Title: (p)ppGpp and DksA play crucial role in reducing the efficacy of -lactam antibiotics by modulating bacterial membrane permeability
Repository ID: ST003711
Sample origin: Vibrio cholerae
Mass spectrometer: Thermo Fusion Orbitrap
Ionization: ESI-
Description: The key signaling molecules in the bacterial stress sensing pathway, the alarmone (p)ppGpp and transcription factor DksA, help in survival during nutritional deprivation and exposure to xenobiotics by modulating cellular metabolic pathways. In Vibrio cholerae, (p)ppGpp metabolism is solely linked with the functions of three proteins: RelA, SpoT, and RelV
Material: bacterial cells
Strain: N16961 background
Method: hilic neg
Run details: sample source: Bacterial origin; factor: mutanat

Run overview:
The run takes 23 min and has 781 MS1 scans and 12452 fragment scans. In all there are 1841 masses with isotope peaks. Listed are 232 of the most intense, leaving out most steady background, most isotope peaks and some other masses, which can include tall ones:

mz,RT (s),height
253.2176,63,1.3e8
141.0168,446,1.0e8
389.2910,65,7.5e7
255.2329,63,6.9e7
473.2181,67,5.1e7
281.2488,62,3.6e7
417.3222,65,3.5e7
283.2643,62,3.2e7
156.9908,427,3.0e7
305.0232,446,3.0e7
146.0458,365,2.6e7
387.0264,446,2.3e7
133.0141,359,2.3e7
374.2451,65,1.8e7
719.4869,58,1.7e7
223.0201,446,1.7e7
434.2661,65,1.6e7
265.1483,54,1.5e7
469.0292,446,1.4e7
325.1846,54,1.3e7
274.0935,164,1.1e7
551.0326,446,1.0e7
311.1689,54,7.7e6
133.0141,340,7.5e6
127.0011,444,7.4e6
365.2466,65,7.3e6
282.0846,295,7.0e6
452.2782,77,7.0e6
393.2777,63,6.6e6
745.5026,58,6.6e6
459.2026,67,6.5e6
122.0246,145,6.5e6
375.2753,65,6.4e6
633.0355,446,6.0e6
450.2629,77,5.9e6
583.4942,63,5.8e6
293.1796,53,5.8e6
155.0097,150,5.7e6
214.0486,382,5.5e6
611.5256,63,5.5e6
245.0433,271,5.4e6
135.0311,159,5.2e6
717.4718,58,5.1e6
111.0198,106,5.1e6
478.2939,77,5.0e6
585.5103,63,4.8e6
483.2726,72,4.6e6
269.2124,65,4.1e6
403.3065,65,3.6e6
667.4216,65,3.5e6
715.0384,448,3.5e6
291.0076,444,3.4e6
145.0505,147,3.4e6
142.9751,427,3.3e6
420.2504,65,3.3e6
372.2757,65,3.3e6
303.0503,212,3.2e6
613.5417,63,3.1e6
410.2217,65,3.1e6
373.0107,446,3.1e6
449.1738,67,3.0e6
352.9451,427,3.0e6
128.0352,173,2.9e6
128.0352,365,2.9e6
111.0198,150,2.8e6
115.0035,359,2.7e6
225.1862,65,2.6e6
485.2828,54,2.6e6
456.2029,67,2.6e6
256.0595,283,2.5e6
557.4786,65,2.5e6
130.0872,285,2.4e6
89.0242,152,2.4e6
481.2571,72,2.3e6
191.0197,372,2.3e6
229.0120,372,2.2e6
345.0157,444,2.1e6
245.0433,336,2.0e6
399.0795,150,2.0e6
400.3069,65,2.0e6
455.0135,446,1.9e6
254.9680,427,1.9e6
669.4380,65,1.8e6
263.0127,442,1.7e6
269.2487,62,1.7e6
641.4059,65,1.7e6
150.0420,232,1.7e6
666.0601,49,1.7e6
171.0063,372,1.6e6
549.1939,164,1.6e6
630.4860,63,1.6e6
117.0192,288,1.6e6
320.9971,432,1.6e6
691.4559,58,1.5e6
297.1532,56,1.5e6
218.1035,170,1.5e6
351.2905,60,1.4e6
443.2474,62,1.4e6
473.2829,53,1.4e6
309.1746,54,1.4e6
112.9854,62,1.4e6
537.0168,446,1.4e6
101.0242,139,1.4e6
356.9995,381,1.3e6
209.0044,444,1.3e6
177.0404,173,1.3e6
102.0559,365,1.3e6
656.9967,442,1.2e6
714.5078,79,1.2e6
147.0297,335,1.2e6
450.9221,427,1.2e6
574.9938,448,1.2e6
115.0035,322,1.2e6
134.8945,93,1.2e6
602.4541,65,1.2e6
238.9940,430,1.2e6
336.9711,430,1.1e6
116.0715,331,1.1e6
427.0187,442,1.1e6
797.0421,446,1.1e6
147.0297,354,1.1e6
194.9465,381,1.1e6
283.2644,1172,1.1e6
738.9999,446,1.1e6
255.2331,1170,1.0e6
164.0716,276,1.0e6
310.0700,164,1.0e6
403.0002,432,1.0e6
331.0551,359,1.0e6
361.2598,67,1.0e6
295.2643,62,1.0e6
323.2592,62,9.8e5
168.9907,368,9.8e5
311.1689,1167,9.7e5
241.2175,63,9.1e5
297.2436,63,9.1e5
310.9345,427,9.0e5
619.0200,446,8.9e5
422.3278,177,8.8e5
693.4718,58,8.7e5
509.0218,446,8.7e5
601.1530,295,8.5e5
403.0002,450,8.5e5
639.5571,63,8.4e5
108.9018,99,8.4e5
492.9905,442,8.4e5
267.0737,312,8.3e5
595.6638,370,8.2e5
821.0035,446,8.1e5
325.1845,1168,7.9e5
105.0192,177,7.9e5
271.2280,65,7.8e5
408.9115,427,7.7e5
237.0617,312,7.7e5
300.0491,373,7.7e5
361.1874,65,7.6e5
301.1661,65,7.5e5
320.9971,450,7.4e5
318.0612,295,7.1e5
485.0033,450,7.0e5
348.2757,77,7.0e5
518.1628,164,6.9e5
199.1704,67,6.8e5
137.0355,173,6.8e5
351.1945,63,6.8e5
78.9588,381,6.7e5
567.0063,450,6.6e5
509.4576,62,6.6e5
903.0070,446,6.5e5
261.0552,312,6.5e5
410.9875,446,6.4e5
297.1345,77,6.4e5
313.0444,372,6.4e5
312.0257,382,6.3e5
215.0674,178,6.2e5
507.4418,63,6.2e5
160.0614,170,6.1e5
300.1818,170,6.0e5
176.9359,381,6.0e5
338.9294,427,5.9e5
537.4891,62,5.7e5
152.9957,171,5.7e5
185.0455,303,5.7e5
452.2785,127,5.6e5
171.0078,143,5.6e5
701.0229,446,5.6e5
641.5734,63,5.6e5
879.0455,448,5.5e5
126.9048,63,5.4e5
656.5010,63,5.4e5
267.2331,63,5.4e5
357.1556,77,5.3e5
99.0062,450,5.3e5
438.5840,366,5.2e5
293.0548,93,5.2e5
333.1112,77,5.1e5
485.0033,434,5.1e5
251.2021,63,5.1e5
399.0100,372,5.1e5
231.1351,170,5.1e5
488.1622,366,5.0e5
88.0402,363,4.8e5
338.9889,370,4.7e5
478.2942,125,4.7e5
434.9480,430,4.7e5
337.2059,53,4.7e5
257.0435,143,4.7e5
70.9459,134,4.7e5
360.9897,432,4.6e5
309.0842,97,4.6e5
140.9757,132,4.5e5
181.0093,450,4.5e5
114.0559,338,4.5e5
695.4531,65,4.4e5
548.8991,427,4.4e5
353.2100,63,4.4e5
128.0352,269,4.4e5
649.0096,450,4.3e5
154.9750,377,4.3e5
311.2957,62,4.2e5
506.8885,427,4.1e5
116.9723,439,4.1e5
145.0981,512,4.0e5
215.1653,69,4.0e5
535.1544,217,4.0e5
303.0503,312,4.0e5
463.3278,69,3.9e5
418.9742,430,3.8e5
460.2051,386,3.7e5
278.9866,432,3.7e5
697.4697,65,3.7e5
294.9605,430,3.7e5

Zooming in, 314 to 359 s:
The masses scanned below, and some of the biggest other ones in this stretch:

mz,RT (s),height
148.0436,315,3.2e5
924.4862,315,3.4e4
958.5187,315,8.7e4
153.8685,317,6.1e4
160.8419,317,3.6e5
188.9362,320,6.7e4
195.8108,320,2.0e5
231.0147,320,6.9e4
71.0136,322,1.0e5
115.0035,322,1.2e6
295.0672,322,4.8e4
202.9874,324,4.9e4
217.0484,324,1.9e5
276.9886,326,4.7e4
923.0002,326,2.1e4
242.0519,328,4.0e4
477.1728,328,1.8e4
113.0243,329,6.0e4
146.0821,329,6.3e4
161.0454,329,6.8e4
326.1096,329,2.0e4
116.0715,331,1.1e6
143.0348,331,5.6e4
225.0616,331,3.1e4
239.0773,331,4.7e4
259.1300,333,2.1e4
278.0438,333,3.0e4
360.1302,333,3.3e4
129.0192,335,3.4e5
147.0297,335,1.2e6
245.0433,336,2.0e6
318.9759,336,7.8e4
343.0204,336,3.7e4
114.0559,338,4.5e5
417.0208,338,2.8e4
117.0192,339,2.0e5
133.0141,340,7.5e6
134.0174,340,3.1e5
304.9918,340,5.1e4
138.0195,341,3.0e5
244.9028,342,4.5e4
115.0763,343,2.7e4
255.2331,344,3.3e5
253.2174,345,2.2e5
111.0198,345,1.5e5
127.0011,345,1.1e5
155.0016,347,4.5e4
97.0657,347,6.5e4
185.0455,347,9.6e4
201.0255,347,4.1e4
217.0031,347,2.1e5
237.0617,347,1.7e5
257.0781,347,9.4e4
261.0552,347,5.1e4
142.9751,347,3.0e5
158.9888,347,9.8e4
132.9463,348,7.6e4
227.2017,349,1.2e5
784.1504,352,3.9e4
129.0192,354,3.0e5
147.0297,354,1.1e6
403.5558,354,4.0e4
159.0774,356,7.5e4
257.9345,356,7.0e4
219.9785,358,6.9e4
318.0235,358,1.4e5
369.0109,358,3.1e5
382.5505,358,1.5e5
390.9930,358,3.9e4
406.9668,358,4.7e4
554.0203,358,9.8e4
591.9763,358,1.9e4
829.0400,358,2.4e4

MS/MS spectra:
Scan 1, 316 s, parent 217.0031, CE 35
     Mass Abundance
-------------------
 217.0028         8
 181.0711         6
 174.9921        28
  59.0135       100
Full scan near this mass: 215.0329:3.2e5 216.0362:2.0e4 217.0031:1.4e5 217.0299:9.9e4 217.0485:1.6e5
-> Candidate ion formulas, none certain: C4H11O6P2-, score 0.40; C5H5N4O4S-, score 0.12. The spectrum may be mixed.

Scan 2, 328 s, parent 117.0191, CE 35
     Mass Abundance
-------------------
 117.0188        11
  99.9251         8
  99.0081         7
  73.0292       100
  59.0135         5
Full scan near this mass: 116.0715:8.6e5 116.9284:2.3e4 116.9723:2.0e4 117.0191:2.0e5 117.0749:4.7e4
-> The ion is C4H5O4-.
Annotated peaks:
m/z 117.0188 precursor
m/z 99.0081 C4H3O3- (H2O lost)
m/z 73.0292 C3H5O2- (CO2 lost)
m/z 59.0135 C2H3O2- (C2H2O2 lost)

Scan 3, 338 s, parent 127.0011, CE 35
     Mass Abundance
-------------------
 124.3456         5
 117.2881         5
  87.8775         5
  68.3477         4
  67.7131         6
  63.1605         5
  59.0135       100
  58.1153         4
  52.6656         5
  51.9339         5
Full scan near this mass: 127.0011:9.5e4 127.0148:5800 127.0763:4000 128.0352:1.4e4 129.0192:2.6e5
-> C3H4NaO4-; most likely C3H6O4 as [M+Na-2H]-. No structure assigned. Another ion of the same compound would help confirm this.
Annotated peaks:
m/z 59.0135 C2H3O2- (CHNaO2 lost)

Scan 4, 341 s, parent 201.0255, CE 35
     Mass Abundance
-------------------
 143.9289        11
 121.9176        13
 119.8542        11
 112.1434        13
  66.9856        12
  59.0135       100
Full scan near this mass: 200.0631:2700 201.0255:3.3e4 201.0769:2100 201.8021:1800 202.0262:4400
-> Candidate ion formulas, none certain: C5H13O4S2-, score 0.12.

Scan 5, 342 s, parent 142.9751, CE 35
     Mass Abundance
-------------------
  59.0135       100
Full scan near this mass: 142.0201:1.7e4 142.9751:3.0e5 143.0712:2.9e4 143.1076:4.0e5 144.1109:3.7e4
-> Best ion formula, uncertain: C2H4ClO5-. Another ion of the same compound would help confirm this. The spectrum may be mixed.

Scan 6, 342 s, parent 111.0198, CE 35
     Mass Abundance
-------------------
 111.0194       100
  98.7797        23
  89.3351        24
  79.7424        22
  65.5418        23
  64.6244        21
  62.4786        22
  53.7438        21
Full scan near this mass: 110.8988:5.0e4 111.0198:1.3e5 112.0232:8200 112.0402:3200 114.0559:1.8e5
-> Best ion formula, uncertain: C4H3N2O2-. A better scan would help confirm this. Much of the strong signal is not assigned to this ion.

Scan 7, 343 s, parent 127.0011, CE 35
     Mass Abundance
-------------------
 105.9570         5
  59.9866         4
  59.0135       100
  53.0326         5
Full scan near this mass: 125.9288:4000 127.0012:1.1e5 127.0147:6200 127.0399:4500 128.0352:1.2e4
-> C3H4NaO4-; most likely C3H6O4 as [M+Na-2H]-. No structure assigned. Another ion of the same compound would help confirm this.
Annotated peaks:
m/z 59.0135 C2H3O2- (CHNaO2 lost)

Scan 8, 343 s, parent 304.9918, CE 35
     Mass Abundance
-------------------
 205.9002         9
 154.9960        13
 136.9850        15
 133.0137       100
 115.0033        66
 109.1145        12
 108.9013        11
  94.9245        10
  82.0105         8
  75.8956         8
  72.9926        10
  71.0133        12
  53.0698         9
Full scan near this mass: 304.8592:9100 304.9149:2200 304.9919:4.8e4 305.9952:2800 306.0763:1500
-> Unknown.

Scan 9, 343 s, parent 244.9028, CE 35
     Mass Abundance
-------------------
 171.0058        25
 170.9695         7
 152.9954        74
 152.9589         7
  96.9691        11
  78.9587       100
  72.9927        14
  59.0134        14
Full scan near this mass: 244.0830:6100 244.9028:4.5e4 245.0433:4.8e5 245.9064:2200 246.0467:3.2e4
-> Unassigned. The spectrum may be mixed.

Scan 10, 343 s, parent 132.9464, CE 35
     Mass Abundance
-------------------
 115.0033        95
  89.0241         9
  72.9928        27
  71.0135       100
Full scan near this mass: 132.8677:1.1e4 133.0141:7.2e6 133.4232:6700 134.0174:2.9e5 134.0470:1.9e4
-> Best ion formula, uncertain: CH3Cl2O3-. Another ion of the same compound would help confirm this. Much of the strong signal is not assigned to this ion. The spectrum may be mixed.

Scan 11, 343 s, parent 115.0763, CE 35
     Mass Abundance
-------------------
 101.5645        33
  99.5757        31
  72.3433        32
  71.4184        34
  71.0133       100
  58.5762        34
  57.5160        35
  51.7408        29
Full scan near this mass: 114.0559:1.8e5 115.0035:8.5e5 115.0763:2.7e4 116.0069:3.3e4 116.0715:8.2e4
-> The ion is C6H11O2-. A better scan would help confirm this. Much of the strong signal is not assigned to this ion. The spectrum may be mixed.

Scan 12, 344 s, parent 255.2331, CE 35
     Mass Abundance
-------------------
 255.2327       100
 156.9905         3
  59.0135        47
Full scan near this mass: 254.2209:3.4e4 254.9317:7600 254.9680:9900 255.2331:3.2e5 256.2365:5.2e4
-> The ion is C16H31O2-.
Ranked candidates for C16H32O2 [M-H]-:
tetradecan-2-yl acetate, CCCCCCCCCCCCC(C)OC(C)=O (0.10)
tetradecan-6-yl acetate, CCCCCCCCC(CCCCC)OC(C)=O (0.07)
tetradecan-7-yl acetate, CCCCCCCC(CCCCCC)OC(C)=O (0.06)
not listed (0.77)
Annotated peaks:
m/z 255.2327 precursor
m/z 59.0135 C2H3O2- (C14H28 lost)

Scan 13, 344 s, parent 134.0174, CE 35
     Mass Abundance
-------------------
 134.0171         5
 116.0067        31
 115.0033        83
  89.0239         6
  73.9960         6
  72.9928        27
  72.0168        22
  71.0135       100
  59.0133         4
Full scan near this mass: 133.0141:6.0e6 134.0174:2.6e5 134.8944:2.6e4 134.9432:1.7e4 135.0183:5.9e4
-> Likely Malic acid, O=C(O)CC(O)C(=O)O (C4H6O5, [M-H]-). What was isolated is the M+1 isotope of that ion.

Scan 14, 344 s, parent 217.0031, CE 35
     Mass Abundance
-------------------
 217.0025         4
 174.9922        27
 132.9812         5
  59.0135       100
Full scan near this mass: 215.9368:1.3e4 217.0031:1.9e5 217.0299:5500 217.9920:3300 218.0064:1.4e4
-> Precursor loses C2H2O to 174.9922. Candidate ion formulas, none certain: C4H11O6P2-, score 0.60. Top candidate: [M-H]- of C4H12O6P2. Under C4H11O6P2-: assigned ions: 174.9922 C2H9O5P2-, 132.9812 H7O4P2-, 59.0135 C2H3O2-.

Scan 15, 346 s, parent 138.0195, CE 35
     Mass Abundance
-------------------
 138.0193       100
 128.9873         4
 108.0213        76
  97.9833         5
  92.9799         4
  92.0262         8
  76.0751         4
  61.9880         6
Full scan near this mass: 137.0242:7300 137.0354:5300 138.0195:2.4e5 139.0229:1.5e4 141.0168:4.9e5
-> C6H4NO3-; most likely C6H5NO3 as [M-H]-. No structure assigned.

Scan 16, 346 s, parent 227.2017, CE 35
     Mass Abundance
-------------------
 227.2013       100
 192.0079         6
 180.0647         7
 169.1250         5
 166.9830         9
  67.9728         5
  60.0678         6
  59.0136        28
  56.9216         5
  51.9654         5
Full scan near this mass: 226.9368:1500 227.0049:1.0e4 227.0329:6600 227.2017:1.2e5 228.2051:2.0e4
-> The ion is C14H27O2-.

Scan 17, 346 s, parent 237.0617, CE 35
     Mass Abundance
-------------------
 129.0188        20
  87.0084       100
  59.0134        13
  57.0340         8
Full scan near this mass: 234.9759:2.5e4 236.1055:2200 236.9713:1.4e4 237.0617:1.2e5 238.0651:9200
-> [M-H]- of C8H14O8; best candidate, uncertain: O=C(O)C(=O)CC(O)C(O)C(O)C(O)CO.
Ranked candidates for C8H14O8 [M-H]-:
O=C(O)C(=O)CC(O)C(O)C(O)C(O)CO (0.51)
3-Deoxy-manno-oct-2-ulosonic acid, O=C(O)C1(O)CC(O)C(O)C(C(O)CO)O1 (0.26)
not listed (0.23)
Annotated peaks:
m/z 129.0188 C5H5O4- (C3H8O4 lost)
m/z 87.0084 C3H3O3- (C5H10O5 lost)
m/z 59.0134 C2H3O2- (C6H10O6 lost)
m/z 57.0340 C3H5O- (C5H8O7 lost)

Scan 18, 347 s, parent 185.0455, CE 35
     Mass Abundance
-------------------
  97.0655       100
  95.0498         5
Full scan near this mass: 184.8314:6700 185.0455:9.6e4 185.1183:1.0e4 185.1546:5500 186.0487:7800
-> C8H9O5-; most likely C8H10O5 as [M-H]-. No structure assigned.
Ranked candidates for C8H10O5 [M-H]-:
3-(2-hydroxy-4-methyl-5-oxo-2H-furan-3-yl)propanoic acid, CC1=C(CCC(=O)O)C(O)OC1=O (0.10)
not listed (0.90)
Annotated peaks:
m/z 97.0655 C6H9O- (C2O4 lost)
m/z 95.0498 C6H7O- (C2H2O4 lost)

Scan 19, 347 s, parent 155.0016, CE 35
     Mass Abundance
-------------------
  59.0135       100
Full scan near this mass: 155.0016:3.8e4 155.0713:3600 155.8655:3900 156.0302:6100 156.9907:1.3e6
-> Best ion formula, uncertain: C3H7O5S-. This spectrum alone may not be enough to confirm it.
Ranked candidates for C3H8O5S [M-H]-:
LLQ, O=S(=O)(O)CC(O)CO (0.45)
2,2-dihydroxypropane-1-sulfonic acid, CC(O)(O)CS(=O)(=O)O (0.03)
not listed (0.52)
Annotated peaks:
m/z 59.0135 C2H3O2- (CH4O3S lost)

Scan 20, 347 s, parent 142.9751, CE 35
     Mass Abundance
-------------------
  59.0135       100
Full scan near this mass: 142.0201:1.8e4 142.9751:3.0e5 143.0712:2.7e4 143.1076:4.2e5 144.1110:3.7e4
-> Best ion formula, uncertain: C2H4ClO5-. Another ion of the same compound would help confirm this. The spectrum may be mixed.

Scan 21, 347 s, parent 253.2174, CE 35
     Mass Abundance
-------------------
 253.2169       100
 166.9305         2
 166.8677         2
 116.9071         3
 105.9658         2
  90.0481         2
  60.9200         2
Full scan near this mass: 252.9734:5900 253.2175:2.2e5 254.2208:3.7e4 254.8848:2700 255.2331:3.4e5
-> Best ion formula, uncertain: C16H29O2-.

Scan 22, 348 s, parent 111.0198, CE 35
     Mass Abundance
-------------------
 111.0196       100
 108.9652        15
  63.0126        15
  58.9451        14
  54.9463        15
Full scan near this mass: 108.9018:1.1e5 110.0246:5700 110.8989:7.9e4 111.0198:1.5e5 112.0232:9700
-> Best ion formula, uncertain: C4H3N2O2-. A better scan would help confirm this.

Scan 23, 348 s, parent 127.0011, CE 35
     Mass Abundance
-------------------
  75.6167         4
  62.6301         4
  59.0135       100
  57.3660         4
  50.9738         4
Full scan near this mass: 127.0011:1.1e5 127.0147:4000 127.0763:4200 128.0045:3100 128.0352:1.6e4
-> Likely Glyceric acid, O=C(O)C(O)CO (C3H6O4, [M+Na-2H]-). Another ion of the same compound would help confirm this.
Annotated peaks:
m/z 59.0135 C2H3O2- acetate or sugar cross-ring ion

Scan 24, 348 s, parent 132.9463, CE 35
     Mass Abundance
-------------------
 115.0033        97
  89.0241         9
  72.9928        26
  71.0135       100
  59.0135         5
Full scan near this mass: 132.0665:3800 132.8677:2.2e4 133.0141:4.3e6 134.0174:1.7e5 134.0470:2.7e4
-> Best ion formula, uncertain: CH3Cl2O3-. Another ion of the same compound would help confirm this. Much of the strong signal is not assigned to this ion. The spectrum may be mixed.

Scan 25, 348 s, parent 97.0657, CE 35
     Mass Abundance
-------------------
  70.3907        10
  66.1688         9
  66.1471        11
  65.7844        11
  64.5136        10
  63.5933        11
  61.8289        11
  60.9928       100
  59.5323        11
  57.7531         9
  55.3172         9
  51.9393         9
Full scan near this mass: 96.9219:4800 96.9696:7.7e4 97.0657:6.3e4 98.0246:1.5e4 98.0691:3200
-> Comes out with scan 18, whose fragments include this mass, so it may be a piece broken off in the ion source. From this scan alone: Best ion formula, uncertain: C6H9O-. Another ion of the same compound would help confirm this. Much of the strong signal is not assigned to this ion. The spectrum may be mixed.

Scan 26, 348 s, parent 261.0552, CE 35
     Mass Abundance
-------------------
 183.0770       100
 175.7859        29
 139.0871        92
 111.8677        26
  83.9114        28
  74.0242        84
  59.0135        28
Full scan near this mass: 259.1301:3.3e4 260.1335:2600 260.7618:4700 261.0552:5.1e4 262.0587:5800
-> C9H13N2O5S-; most likely C9H14N2O5S as [M-H]-. No structure assigned. Likely class: Carboxylic acids and derivatives.
Ranked candidates for C9H14N2O5S [M-H]-:
O=C(O)CNC(=O)C1CCSCC(C(=O)O)N1 (in silico) (0.14)
2-(1,3-thiazolidine-4-carbonylamino)pentanedioic acid, O=C(O)CCC(NC(=O)C1CSCN1)C(=O)O (0.03)
not listed (0.83)
Annotated peaks:
m/z 183.0770 C8H11N2O3- (CH2O2S lost)
m/z 139.0871 C7H11N2O- (C2H2O4S lost)
m/z 74.0242 C2H4NO2- (C7H9NO3S lost)
m/z 59.0135 C2H3O2-

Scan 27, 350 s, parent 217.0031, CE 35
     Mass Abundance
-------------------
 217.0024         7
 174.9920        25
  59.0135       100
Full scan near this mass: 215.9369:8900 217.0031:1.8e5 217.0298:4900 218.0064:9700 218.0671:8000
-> Precursor loses C2H2O to 174.9920. Candidate ion formulas, none certain: C4H11O6P2-, score 0.48; C5H5N4O4S-, score 0.08.

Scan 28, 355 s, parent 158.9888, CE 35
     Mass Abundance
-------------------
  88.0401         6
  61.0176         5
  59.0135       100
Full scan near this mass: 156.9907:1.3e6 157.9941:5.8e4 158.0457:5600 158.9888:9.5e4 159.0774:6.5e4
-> Not annotated.

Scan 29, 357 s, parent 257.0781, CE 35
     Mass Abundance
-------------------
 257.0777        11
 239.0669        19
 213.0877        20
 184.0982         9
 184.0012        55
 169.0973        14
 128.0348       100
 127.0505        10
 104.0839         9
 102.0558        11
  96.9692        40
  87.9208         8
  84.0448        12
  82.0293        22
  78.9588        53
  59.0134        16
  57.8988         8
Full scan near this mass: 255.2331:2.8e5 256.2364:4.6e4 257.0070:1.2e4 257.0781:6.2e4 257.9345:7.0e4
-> The ion is C10H13N2O6-.
Annotated peaks:
m/z 257.0777 precursor
m/z 239.0669 C10H11N2O5- (H2O lost)
m/z 213.0877 C9H13N2O4- (CO2 lost)
m/z 184.0012 C7H4O6-•
m/z 169.0973 C8H13N2O2- (C2O4 lost)
m/z 128.0348 C5H6NO3- (C5H7NO3 lost)
m/z 127.0505 C5H7N2O2- (C5H6O4 lost)
m/z 102.0558 C4H8NO2- (C6H5NO4 lost)
m/z 84.0448 C4H6NO- (C6H7NO5 lost)
m/z 82.0293 C4H4NO- (C6H9NO5 lost)
m/z 59.0134 C2H3O2- (C8H10N2O4 lost)

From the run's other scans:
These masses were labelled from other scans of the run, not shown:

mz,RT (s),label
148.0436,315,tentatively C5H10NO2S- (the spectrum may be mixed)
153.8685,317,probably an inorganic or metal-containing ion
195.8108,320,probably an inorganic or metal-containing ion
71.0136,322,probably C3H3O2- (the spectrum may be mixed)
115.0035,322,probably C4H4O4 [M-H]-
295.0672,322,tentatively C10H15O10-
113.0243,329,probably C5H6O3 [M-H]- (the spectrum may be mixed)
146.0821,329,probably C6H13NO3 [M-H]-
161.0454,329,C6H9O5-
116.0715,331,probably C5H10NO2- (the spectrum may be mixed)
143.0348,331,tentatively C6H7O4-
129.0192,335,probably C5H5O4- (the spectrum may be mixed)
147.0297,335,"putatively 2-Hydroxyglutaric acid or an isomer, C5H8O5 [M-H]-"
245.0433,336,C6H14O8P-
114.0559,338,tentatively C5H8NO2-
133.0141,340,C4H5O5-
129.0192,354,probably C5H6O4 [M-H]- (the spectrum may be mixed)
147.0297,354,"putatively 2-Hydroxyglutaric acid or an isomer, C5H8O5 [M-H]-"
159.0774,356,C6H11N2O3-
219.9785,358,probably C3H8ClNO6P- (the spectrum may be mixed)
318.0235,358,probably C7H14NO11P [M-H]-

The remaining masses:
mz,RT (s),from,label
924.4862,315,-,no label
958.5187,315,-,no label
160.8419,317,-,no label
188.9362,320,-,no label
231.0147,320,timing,probably [2M-H]- of the molecule that gives 115.0035 (C4H4O4)
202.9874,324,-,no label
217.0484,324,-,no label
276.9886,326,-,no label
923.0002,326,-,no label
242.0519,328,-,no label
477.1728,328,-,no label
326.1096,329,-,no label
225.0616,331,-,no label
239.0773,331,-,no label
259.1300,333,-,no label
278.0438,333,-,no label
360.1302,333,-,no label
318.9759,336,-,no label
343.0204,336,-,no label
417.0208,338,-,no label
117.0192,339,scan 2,C4H5O4-
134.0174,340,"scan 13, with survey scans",probably an isotope peak of 133.0141
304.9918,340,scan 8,no label
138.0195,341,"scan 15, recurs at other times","probably C6H5NO3 [M-H]- (perhaps background, or a peak's tail)"
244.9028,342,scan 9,no label
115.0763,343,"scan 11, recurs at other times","probably C6H11O2- (the spectrum may be mixed) (perhaps background, or a peak's tail)"
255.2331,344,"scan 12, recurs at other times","C16H31O2- (perhaps background, or a peak's tail)"
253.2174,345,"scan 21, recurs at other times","tentatively C16H29O2- (perhaps background, or a peak's tail)"
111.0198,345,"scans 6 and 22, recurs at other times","tentatively C4H3N2O2- (the spectrum may be mixed) (perhaps background, or a peak's tail)"
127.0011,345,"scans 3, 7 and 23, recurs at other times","likely Glyceric acid, C3H6O4 [M+Na-2H]- (perhaps background, or a peak's tail)"
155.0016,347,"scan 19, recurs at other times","tentatively C3H7O5S- (perhaps background, or a peak's tail)"
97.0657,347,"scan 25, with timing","C6H9O-, probably an in-source fragment of the molecule that gives 185.0455 (C8H10O5)"
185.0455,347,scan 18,probably C8H10O5 [M-H]-
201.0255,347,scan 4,no label
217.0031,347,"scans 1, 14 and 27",no label
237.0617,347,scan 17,"tentatively O=C(O)C(=O)CC(O)C(O)C(O)C(O)CO, C8H14O8 [M-H]-"
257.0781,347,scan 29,C10H13N2O6-
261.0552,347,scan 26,probably C9H14N2O5S [M-H]-
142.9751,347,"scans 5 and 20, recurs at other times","tentatively C2H4ClO5- (the spectrum may be mixed) (perhaps background, or a peak's tail)"
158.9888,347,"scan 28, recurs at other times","no label (perhaps background, or a peak's tail)"
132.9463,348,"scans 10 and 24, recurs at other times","tentatively CH3Cl2O3- (the spectrum may be mixed) (perhaps background, or a peak's tail)"
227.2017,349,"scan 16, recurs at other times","probably C14H27O2- (perhaps background, or a peak's tail)"
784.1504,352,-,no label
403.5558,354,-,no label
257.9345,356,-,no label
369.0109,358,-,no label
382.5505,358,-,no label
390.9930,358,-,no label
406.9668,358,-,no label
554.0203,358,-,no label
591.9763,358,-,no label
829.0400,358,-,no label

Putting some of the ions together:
- At 322 s, 2 masses probably come from one molecule, C4H4O4: 115.0035 [M-H]- and 231.0147 [2M-H]-.
- At 347 s, 2 masses probably come from one molecule, C8H10O5: 185.0455 [M-H]- and 97.0657 fragment.